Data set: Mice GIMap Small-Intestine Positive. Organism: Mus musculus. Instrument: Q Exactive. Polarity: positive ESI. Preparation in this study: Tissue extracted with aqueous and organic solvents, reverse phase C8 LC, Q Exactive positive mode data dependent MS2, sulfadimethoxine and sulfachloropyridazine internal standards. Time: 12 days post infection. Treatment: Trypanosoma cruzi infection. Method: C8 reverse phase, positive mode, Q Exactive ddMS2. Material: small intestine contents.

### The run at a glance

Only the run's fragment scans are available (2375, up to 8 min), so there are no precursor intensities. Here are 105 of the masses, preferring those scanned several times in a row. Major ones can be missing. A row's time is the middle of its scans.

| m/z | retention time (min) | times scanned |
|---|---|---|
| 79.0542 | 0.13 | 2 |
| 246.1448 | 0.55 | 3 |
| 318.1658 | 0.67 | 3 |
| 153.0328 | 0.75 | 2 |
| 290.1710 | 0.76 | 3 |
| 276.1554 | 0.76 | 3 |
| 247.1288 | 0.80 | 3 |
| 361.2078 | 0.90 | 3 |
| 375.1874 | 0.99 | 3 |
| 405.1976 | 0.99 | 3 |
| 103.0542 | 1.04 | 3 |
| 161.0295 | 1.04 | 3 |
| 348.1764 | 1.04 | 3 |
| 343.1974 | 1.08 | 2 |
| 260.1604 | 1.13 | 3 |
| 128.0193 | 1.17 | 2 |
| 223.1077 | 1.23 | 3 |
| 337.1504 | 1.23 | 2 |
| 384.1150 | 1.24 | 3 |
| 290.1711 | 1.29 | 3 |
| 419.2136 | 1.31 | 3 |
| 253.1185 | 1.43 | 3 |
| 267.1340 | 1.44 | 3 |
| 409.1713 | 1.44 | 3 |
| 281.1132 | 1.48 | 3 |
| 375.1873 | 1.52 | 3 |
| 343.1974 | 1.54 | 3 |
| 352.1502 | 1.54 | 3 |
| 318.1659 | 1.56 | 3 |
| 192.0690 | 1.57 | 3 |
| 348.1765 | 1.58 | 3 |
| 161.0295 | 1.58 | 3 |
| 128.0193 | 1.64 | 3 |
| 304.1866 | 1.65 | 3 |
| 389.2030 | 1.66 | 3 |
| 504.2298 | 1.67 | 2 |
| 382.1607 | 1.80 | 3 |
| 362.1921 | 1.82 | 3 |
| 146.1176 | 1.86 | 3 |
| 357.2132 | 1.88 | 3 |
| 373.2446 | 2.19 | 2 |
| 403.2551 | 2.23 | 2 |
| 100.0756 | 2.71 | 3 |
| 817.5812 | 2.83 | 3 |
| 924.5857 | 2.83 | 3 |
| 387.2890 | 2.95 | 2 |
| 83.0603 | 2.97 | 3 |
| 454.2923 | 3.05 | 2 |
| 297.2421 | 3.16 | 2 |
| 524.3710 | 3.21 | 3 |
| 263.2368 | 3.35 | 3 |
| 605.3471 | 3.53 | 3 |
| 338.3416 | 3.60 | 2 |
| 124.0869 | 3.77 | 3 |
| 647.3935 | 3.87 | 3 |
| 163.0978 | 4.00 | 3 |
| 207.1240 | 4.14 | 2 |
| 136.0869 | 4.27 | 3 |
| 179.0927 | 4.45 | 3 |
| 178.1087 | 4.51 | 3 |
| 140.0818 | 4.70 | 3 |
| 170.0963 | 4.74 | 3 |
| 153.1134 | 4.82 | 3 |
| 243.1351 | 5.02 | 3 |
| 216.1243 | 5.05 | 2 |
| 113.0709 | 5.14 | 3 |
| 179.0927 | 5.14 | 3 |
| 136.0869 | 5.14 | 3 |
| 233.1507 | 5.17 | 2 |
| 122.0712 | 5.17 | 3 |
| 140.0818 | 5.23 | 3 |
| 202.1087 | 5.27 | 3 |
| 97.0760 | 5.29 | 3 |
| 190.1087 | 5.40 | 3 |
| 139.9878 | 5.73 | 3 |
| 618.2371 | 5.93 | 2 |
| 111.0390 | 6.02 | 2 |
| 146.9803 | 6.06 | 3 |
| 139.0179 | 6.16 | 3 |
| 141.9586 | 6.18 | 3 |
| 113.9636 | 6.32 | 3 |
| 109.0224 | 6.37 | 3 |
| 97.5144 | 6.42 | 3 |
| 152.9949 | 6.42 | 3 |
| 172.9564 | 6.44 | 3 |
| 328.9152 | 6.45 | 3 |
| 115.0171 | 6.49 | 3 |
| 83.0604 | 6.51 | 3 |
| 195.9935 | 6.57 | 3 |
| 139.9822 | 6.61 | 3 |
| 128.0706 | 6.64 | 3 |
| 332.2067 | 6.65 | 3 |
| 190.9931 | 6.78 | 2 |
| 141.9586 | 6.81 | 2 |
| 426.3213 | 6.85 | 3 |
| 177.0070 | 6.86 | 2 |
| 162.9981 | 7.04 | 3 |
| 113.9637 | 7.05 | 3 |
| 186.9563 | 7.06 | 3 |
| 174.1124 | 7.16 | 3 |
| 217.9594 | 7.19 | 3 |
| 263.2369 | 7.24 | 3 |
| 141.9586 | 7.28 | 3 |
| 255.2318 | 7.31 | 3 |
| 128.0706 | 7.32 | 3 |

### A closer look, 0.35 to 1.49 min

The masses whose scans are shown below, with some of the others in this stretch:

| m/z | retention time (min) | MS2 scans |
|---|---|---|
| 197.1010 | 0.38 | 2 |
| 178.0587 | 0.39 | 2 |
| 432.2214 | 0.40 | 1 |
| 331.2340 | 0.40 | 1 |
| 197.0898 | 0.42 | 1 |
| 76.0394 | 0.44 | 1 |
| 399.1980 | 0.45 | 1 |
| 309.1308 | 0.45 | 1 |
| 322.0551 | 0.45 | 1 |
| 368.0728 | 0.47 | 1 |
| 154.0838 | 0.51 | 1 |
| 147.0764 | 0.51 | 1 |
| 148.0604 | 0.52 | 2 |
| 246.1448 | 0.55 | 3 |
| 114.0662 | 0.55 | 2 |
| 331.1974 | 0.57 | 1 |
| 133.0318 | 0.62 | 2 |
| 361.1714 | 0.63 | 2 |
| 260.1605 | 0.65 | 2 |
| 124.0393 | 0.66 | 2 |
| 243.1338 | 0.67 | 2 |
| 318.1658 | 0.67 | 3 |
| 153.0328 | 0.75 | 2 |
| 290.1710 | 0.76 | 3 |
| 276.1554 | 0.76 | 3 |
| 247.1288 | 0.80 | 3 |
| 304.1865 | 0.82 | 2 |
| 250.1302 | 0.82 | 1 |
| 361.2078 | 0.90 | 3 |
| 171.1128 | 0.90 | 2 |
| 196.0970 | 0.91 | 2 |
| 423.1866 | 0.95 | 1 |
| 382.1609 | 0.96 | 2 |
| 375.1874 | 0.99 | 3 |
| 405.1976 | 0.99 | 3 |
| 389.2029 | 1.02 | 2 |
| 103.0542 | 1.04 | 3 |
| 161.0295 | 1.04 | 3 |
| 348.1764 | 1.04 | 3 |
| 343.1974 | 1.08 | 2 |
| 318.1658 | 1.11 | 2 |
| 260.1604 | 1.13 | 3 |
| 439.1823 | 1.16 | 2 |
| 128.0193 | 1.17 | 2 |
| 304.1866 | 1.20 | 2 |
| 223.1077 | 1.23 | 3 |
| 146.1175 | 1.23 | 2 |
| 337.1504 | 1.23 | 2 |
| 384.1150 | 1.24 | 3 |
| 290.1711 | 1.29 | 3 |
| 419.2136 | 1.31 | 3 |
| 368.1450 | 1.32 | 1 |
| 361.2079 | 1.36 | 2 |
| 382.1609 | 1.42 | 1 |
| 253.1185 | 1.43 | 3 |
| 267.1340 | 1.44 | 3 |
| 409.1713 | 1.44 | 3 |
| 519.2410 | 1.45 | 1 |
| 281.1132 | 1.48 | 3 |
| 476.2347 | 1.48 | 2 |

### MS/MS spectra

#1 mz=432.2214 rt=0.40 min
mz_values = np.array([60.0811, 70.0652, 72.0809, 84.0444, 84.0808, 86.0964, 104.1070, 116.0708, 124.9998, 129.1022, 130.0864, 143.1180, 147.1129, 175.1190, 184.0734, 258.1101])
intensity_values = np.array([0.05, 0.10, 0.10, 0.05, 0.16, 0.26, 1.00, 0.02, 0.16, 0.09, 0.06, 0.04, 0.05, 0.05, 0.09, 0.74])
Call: Low-mass fragments fit 104.1070 C5H14NO+, 86.0964 C5H12N+, 84.0808 C5H10N+, 72.0809 C4H10N+, 70.0652 C4H8N+.

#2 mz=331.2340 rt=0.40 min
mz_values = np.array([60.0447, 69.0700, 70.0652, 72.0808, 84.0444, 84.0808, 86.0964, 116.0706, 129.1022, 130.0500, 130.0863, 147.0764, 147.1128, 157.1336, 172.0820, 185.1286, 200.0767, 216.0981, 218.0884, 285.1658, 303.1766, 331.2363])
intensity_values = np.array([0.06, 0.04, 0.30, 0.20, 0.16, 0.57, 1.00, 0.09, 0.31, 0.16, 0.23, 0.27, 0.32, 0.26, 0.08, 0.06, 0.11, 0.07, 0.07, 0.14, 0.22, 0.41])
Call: Fragments: 147.1128 C6H15N2O2+, 147.0764 C5H11N2O3+, 129.1022 C6H13N2O+, 86.0964 C5H12N+, 84.0808 C5H10N+, 70.0652 C4H8N+. [M+H]+ of C15H30N4O4; a weak lead is alanylisoleucyllysine, CCC(C)C(NC(=O)C(C)N)C(=O)NC(CCCCN)C(=O)O or something close to it. Confidence 0.51. Class: Polypeptides.
Possible structures for C15H30N4O4 [M+H]+ (probability): 0.08 alanylisoleucyllysine, CCC(C)C(NC(=O)C(C)N)C(=O)NC(CCCCN)C(=O)O; 0.06 alanylleucyllysine, CC(C)CC(NC(=O)C(C)N)C(=O)NC(CCCCN)C(=O)O; 0.86 other

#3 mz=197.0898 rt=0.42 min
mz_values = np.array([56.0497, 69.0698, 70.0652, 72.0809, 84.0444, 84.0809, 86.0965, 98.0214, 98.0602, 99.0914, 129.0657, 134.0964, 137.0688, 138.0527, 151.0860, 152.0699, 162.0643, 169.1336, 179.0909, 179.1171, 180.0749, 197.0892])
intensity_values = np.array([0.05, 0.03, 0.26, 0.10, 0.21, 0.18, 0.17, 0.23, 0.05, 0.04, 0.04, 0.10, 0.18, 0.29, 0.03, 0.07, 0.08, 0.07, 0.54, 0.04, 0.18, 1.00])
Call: Precursor loses C2H4O2 to 137.0688. Peaks explained: 138.0527 C5H9NNaO2+, 98.0214 C2H5NNaO2+, 84.0444 C4H6NO+, 70.0652 C4H8N+. Best ion formula, uncertain: C7H14N2NaO3+. Confidence 0.69. Class: Carboxylic acids and derivatives.

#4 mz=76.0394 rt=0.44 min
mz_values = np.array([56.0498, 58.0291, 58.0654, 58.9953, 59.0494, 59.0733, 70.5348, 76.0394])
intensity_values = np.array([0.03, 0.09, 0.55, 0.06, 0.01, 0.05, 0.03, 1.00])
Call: Precursor loses H2O to 58.0291. Likely formula C2H5NO2 ([M+H]+, ion C2H6NO2+).

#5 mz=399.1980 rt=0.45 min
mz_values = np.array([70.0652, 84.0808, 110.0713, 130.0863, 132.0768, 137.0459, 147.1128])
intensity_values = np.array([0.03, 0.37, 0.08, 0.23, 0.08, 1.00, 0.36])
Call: Low-mass fragments fit 147.1128 C6H15N2O2+, 137.0459 C5H5N4O+, 130.0863 C6H12NO2+, 110.0713 C5H8N3+, 84.0808 C5H10N+. Ranked ion formulas (unconfirmed): C16H27N6O6+, score 0.16.

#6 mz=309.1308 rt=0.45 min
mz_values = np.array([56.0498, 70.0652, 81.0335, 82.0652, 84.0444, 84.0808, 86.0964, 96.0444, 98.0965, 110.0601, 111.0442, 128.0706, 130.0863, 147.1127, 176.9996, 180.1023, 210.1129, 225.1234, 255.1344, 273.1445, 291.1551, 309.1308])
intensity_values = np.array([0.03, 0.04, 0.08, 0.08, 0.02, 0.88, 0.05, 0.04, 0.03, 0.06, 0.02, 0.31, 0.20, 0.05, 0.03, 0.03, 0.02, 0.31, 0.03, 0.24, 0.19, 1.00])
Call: Low-mass fragments fit 130.0863 C6H12NO2+, 128.0706 C6H10NO2+, 84.0808 C5H10N+, 82.0652 C5H8N+, 81.0335 C5H5O+. Ranked ion formulas (unconfirmed): C12H17N6O4+, score 0.17.

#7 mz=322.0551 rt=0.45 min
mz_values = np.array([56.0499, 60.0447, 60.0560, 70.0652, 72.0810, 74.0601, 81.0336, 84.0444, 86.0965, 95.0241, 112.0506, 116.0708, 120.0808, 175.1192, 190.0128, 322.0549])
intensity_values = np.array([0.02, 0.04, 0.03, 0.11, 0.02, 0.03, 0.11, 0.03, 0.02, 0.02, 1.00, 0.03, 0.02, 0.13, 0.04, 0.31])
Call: Low-mass fragments fit 112.0506 C4H6N3O+, 81.0336 C5H5O+, 70.0652 C4H8N+.

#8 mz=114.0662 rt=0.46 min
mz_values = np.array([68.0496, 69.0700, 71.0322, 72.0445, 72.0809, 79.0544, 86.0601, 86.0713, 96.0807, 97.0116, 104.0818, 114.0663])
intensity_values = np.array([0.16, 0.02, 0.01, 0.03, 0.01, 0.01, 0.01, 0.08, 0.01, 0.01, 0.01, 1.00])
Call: Precursor loses CO to 86.0713. Assigned ions: 86.0713 C3H8N3+, 72.0445 C3H6NO+. Composition C4H8N3O+; not identified further.

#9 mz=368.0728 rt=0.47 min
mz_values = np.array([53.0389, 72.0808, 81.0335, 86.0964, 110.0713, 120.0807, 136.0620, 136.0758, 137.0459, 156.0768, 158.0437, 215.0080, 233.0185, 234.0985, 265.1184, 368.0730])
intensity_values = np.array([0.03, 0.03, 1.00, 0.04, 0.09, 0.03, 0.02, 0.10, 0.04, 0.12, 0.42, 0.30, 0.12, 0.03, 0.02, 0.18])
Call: Peaks explained: 158.0437 C5H5N5Na+, 156.0768 C6H10N3O2+, 136.0758 C8H10NO+, 81.0335 C5H5O+. Tentatively COP(=O)(O)OCC1OC(n2cnc3c(N)ncnc32)CC1O (C11H16N5O6P, [M+Na]+). Confidence 0.61. Class: Purine nucleotides.
Possible structures for C11H16N5O6P [M+Na]+ (probability): 0.61 COP(=O)(O)OCC1OC(n2cnc3c(N)ncnc32)CC1O; 0.39 other

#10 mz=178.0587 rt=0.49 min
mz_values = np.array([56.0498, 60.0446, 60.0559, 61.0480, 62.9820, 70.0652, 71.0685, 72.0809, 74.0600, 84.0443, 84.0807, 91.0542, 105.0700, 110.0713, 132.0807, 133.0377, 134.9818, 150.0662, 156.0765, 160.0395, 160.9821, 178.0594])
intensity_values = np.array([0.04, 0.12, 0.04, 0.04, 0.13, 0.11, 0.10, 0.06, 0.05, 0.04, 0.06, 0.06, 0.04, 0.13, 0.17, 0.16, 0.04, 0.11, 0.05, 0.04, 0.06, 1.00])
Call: Precursor loses CH3NO to 133.0377. Best ion formula, uncertain: C6H9N3NaO2+.

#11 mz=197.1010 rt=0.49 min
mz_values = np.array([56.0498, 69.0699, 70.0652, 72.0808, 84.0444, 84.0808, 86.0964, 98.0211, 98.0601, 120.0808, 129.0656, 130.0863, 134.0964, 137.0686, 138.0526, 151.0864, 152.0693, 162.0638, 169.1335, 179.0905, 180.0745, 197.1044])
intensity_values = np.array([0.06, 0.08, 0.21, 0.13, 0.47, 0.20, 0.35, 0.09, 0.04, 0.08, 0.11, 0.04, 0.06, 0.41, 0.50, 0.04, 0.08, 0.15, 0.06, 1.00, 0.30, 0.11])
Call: Precursor loses NH3 to 180.0745, H2O to 179.0905, H2O + NH3 to 162.0638. Fragment formulas: 179.0905 C6H12N4NaO+, 138.0526 C5H9NNaO2+, 84.0444 C4H6NO+. Likely Arginine, NC(N)=NCCCC(N)C(=O)O (C6H14N4O2, [M+Na]+). Confidence 0.78. Class: Carboxylic acids and derivatives.
Possible structures for C6H14N4O2 [M+Na]+ (probability): 0.78 Arginine, NC(N)=NCCCC(N)C(=O)O; 0.22 other

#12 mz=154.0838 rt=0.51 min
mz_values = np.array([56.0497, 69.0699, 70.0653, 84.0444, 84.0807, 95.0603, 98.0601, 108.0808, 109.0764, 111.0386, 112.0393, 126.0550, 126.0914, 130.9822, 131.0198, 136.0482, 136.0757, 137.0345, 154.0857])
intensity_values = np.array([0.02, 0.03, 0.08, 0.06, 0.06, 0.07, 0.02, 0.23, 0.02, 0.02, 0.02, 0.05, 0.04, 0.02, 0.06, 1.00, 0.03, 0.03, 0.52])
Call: Fragments: 108.0808 C7H10N+, 84.0807 C5H10N+, 84.0444 C4H6NO+, 70.0653 C4H8N+. Likely formula C8H11NO2 ([M+H]+, ion C8H12NO2+).

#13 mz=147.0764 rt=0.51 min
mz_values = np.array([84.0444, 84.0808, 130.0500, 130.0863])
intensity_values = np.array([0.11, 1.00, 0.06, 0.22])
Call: Assigned ions: 130.0500 C5H8NO3+, 84.0444 C4H6NO+. Composition C5H11N2O3+; not identified further. May be an in-source fragment.

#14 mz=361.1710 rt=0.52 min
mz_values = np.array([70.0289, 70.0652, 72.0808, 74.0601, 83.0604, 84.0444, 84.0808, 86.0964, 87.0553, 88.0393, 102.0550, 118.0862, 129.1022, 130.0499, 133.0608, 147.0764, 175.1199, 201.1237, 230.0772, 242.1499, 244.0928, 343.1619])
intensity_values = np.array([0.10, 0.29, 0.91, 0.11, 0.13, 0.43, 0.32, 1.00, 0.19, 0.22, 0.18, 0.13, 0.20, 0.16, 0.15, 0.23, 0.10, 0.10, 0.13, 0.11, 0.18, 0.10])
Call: Assigned product ions: 86.0964 C5H12N+, 84.0444 C4H6NO+, 72.0808 C4H10N+. [M+H]+ of C14H24N4O7; a weak lead is Asp-Gln-Val, CC(C)C(NC(=O)C(CCC(N)=O)NC(=O)C(N)CC(=O)O)C(=O)O or something close to it. Confidence 0.51.

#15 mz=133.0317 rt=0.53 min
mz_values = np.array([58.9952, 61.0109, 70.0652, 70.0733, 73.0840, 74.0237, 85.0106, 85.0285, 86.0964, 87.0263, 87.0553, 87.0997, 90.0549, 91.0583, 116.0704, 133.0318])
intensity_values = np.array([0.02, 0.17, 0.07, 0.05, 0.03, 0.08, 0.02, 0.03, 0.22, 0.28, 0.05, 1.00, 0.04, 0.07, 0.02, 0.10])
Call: Precursor loses CH2O2 to 87.0263.

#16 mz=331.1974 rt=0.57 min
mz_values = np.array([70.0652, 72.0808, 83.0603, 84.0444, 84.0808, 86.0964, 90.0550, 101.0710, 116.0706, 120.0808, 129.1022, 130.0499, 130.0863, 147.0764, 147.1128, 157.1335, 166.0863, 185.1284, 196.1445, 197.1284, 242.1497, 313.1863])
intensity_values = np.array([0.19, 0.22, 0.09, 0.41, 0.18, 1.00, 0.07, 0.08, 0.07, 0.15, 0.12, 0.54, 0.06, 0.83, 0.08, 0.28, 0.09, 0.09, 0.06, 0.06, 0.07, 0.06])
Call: Assigned ions: 147.0764 C5H11N2O3+, 130.0499 C5H8NO3+, 86.0964 C5H12N+. [M+H]+ of C14H26N4O5; a weak lead is Ile-Ala-Gln, CCC(C)C(N)C(=O)NC(C)C(=O)NC(CCC(N)=O)C(=O)O or something close to it. Confidence 0.51. Class: Polypeptides.
Possible structures for C14H26N4O5 [M+H]+ (probability): 0.38 Ile-Ala-Gln, CCC(C)C(N)C(=O)NC(C)C(=O)NC(CCC(N)=O)C(=O)O; 0.62 other

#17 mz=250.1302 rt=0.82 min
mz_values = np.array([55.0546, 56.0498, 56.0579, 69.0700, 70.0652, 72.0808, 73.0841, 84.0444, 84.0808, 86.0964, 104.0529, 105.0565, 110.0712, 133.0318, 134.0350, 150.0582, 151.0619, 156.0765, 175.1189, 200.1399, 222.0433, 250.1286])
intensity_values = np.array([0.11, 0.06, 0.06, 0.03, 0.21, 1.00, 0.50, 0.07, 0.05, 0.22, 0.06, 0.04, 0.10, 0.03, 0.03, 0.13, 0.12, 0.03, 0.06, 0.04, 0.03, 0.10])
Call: [M+H]+ of C10H20N2O3S; a weak lead is CSCCC(NC(=O)C(N)C(C)C)C(=O)O or something close to it. What was isolated is the M+1 isotope of that ion. Confidence 0.64.

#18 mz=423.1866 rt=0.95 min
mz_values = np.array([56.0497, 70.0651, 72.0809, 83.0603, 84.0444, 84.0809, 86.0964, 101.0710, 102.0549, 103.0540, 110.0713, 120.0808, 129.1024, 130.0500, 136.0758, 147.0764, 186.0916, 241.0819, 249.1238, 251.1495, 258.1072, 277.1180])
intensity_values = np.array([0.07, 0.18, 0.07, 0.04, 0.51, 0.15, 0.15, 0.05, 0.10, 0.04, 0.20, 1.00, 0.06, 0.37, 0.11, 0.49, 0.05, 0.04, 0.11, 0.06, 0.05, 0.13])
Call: Assigned product ions: 120.0808 C8H10N+, 84.0444 C4H6NO+. Likely formula C19H26N4O7 ([M+H]+, ion C19H27N4O7+). Confidence 0.99.
Possible structures for C19H26N4O7 [M+H]+ (probability): 0.07 Glu-Phe-Gln, NC(=O)CCC(NC(=O)C(Cc1ccccc1)NC(=O)C(N)CCC(=O)O)C(=O)O; 0.06 Phe-Glu-Gln, NC(=O)CCC(NC(=O)C(CCC(=O)O)NC(=O)C(N)Cc1ccccc1)C(=O)O; 0.87 other

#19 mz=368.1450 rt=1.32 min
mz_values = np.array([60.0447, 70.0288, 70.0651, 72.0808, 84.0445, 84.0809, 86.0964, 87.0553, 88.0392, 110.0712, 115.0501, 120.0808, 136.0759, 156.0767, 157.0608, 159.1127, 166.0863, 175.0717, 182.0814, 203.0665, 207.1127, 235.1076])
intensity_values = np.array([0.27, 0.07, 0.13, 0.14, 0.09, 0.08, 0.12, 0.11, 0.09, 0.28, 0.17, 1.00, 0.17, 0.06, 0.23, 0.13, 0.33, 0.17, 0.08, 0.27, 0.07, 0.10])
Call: Peaks explained: 203.0665 C7H11N2O5+, 166.0863 C9H12NO2+, 157.0608 C6H9N2O3+, 120.0808 C8H10N+, 110.0712 C5H8N3+, 60.0447 C2H6NO+. [M+H]+ of C16H21N3O7; probably Ser-Asp-Phe, NC(CO)C(=O)NC(CC(=O)O)C(=O)NC(Cc1ccccc1)C(=O)O or a near isomer. Confidence 0.71. Class: Polypeptides.

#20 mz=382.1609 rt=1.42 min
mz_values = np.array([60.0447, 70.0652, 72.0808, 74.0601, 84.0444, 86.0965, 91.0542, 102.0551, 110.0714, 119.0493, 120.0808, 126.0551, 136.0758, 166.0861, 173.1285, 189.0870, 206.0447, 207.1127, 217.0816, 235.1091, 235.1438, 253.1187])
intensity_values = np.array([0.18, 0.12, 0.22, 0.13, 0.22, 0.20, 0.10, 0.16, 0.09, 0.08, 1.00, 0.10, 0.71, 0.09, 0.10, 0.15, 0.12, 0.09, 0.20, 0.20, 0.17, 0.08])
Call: Fragments: 136.0758 C8H10NO+, 120.0808 C8H10N+. Likely formula C17H23N3O7 ([M+H]+, ion C17H24N3O7+). Confidence 0.99.
Possible structures for C17H23N3O7 [M+H]+ (probability): 0.07 Asp-Thr-Phe, CC(O)C(NC(=O)C(N)CC(=O)O)C(=O)NC(Cc1ccccc1)C(=O)O; 0.06 Asp-Phe-Thr, CC(O)C(NC(=O)C(Cc1ccccc1)NC(=O)C(N)CC(=O)O)C(=O)O; 0.87 other

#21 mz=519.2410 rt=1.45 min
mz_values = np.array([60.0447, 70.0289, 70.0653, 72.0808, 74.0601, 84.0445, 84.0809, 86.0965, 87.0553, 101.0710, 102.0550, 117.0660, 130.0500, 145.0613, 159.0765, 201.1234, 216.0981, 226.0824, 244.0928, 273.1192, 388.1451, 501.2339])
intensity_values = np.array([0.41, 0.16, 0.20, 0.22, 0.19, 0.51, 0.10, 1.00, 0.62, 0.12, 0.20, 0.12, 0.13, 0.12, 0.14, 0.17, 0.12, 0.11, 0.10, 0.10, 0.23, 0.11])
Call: Likely formula C20H34N6O10 ([M+H]+, ion C20H35N6O10+). This scan alone may not settle the call. Confidence 0.92.

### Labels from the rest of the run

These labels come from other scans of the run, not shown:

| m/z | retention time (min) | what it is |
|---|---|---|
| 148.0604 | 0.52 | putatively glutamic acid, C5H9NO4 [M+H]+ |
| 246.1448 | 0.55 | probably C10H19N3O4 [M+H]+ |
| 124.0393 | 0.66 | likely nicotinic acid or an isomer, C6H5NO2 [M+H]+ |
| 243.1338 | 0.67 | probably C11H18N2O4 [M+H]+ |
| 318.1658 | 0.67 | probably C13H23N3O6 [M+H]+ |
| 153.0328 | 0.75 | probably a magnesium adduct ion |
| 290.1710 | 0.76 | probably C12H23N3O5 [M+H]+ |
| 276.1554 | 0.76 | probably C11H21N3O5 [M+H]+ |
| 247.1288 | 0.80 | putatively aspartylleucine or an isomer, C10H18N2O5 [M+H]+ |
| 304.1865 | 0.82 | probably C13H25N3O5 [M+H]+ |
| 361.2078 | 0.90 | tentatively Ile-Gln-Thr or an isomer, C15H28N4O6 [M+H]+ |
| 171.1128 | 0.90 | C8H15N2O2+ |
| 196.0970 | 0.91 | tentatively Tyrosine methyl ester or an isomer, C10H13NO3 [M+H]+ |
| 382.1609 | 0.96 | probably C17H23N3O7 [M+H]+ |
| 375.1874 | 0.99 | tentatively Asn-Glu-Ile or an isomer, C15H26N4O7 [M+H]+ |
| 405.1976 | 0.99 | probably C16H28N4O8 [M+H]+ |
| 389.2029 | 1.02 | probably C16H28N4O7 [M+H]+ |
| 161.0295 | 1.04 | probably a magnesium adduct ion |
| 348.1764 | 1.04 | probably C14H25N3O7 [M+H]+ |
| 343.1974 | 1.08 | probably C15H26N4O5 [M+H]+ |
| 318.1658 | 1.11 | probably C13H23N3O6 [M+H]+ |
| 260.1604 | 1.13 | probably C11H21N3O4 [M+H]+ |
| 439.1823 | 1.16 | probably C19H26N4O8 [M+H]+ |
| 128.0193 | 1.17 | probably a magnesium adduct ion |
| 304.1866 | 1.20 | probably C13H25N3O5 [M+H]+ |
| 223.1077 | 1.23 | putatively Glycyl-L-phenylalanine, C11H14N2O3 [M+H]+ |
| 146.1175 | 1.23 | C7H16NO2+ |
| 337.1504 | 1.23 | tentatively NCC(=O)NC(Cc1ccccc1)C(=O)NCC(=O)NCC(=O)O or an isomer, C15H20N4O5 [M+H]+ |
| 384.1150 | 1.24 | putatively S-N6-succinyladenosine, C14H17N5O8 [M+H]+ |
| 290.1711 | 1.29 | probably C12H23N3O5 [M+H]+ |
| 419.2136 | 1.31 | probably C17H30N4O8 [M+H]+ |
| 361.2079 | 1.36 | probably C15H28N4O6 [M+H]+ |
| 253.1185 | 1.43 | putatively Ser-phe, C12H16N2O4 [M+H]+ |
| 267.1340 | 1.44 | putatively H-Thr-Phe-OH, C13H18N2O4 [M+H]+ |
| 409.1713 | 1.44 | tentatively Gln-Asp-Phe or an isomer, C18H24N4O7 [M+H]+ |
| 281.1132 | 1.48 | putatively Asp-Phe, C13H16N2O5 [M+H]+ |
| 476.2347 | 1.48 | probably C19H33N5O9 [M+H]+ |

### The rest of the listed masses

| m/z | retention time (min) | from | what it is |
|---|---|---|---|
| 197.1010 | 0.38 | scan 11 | likely Arginine, C6H14N4O2 [M+Na]+ |
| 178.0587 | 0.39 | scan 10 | tentatively C6H9N3NaO2+ |
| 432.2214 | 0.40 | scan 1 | unknown |
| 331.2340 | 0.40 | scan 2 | tentatively alanylisoleucyllysine or an isomer, C15H30N4O4 [M+H]+ |
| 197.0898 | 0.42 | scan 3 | tentatively C7H14N2NaO3+ |
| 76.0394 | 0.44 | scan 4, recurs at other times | probably C2H5NO2 [M+H]+ (perhaps background, or a peak's tail) |
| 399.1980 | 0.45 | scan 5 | unknown |
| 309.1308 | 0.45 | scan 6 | unknown |
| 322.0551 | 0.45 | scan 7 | unknown |
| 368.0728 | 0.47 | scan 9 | tentatively COP(=O)(O)OCC1OC(n2cnc3c(N)ncnc32)CC1O, C11H16N5O6P [M+Na]+ |
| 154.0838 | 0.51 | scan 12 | probably C8H11NO2 [M+H]+ |
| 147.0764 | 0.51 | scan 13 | probably C5H11N2O3+ |
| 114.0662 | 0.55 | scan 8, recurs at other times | probably C4H8N3O+ (perhaps background, or a peak's tail) |
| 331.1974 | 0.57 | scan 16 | tentatively Ile-Ala-Gln or an isomer, C14H26N4O5 [M+H]+ |
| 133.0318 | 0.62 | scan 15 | unknown |
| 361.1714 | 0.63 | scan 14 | tentatively Asp-Gln-Val or an isomer, C14H24N4O7 [M+H]+ |
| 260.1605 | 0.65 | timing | probably [M+NH4]+ of the molecule that gives 243.1338 (C11H18N2O4) |
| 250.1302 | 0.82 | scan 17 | perhaps an isotope peak of C10H21N2O3S+ |
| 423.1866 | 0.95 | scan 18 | probably C19H26N4O7 [M+H]+ |
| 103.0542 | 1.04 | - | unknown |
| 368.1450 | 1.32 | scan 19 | likely Ser-Asp-Phe or an isomer, C16H21N3O7 [M+H]+ |
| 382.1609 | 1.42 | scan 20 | probably C17H23N3O7 [M+H]+ |
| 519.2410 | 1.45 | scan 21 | probably C20H34N6O10 [M+H]+ |

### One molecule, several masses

- At 0.67 min, 2 masses probably come from one molecule, C11H18N2O4: 243.1338 [M+H]+ and 260.1605 [M+NH4]+.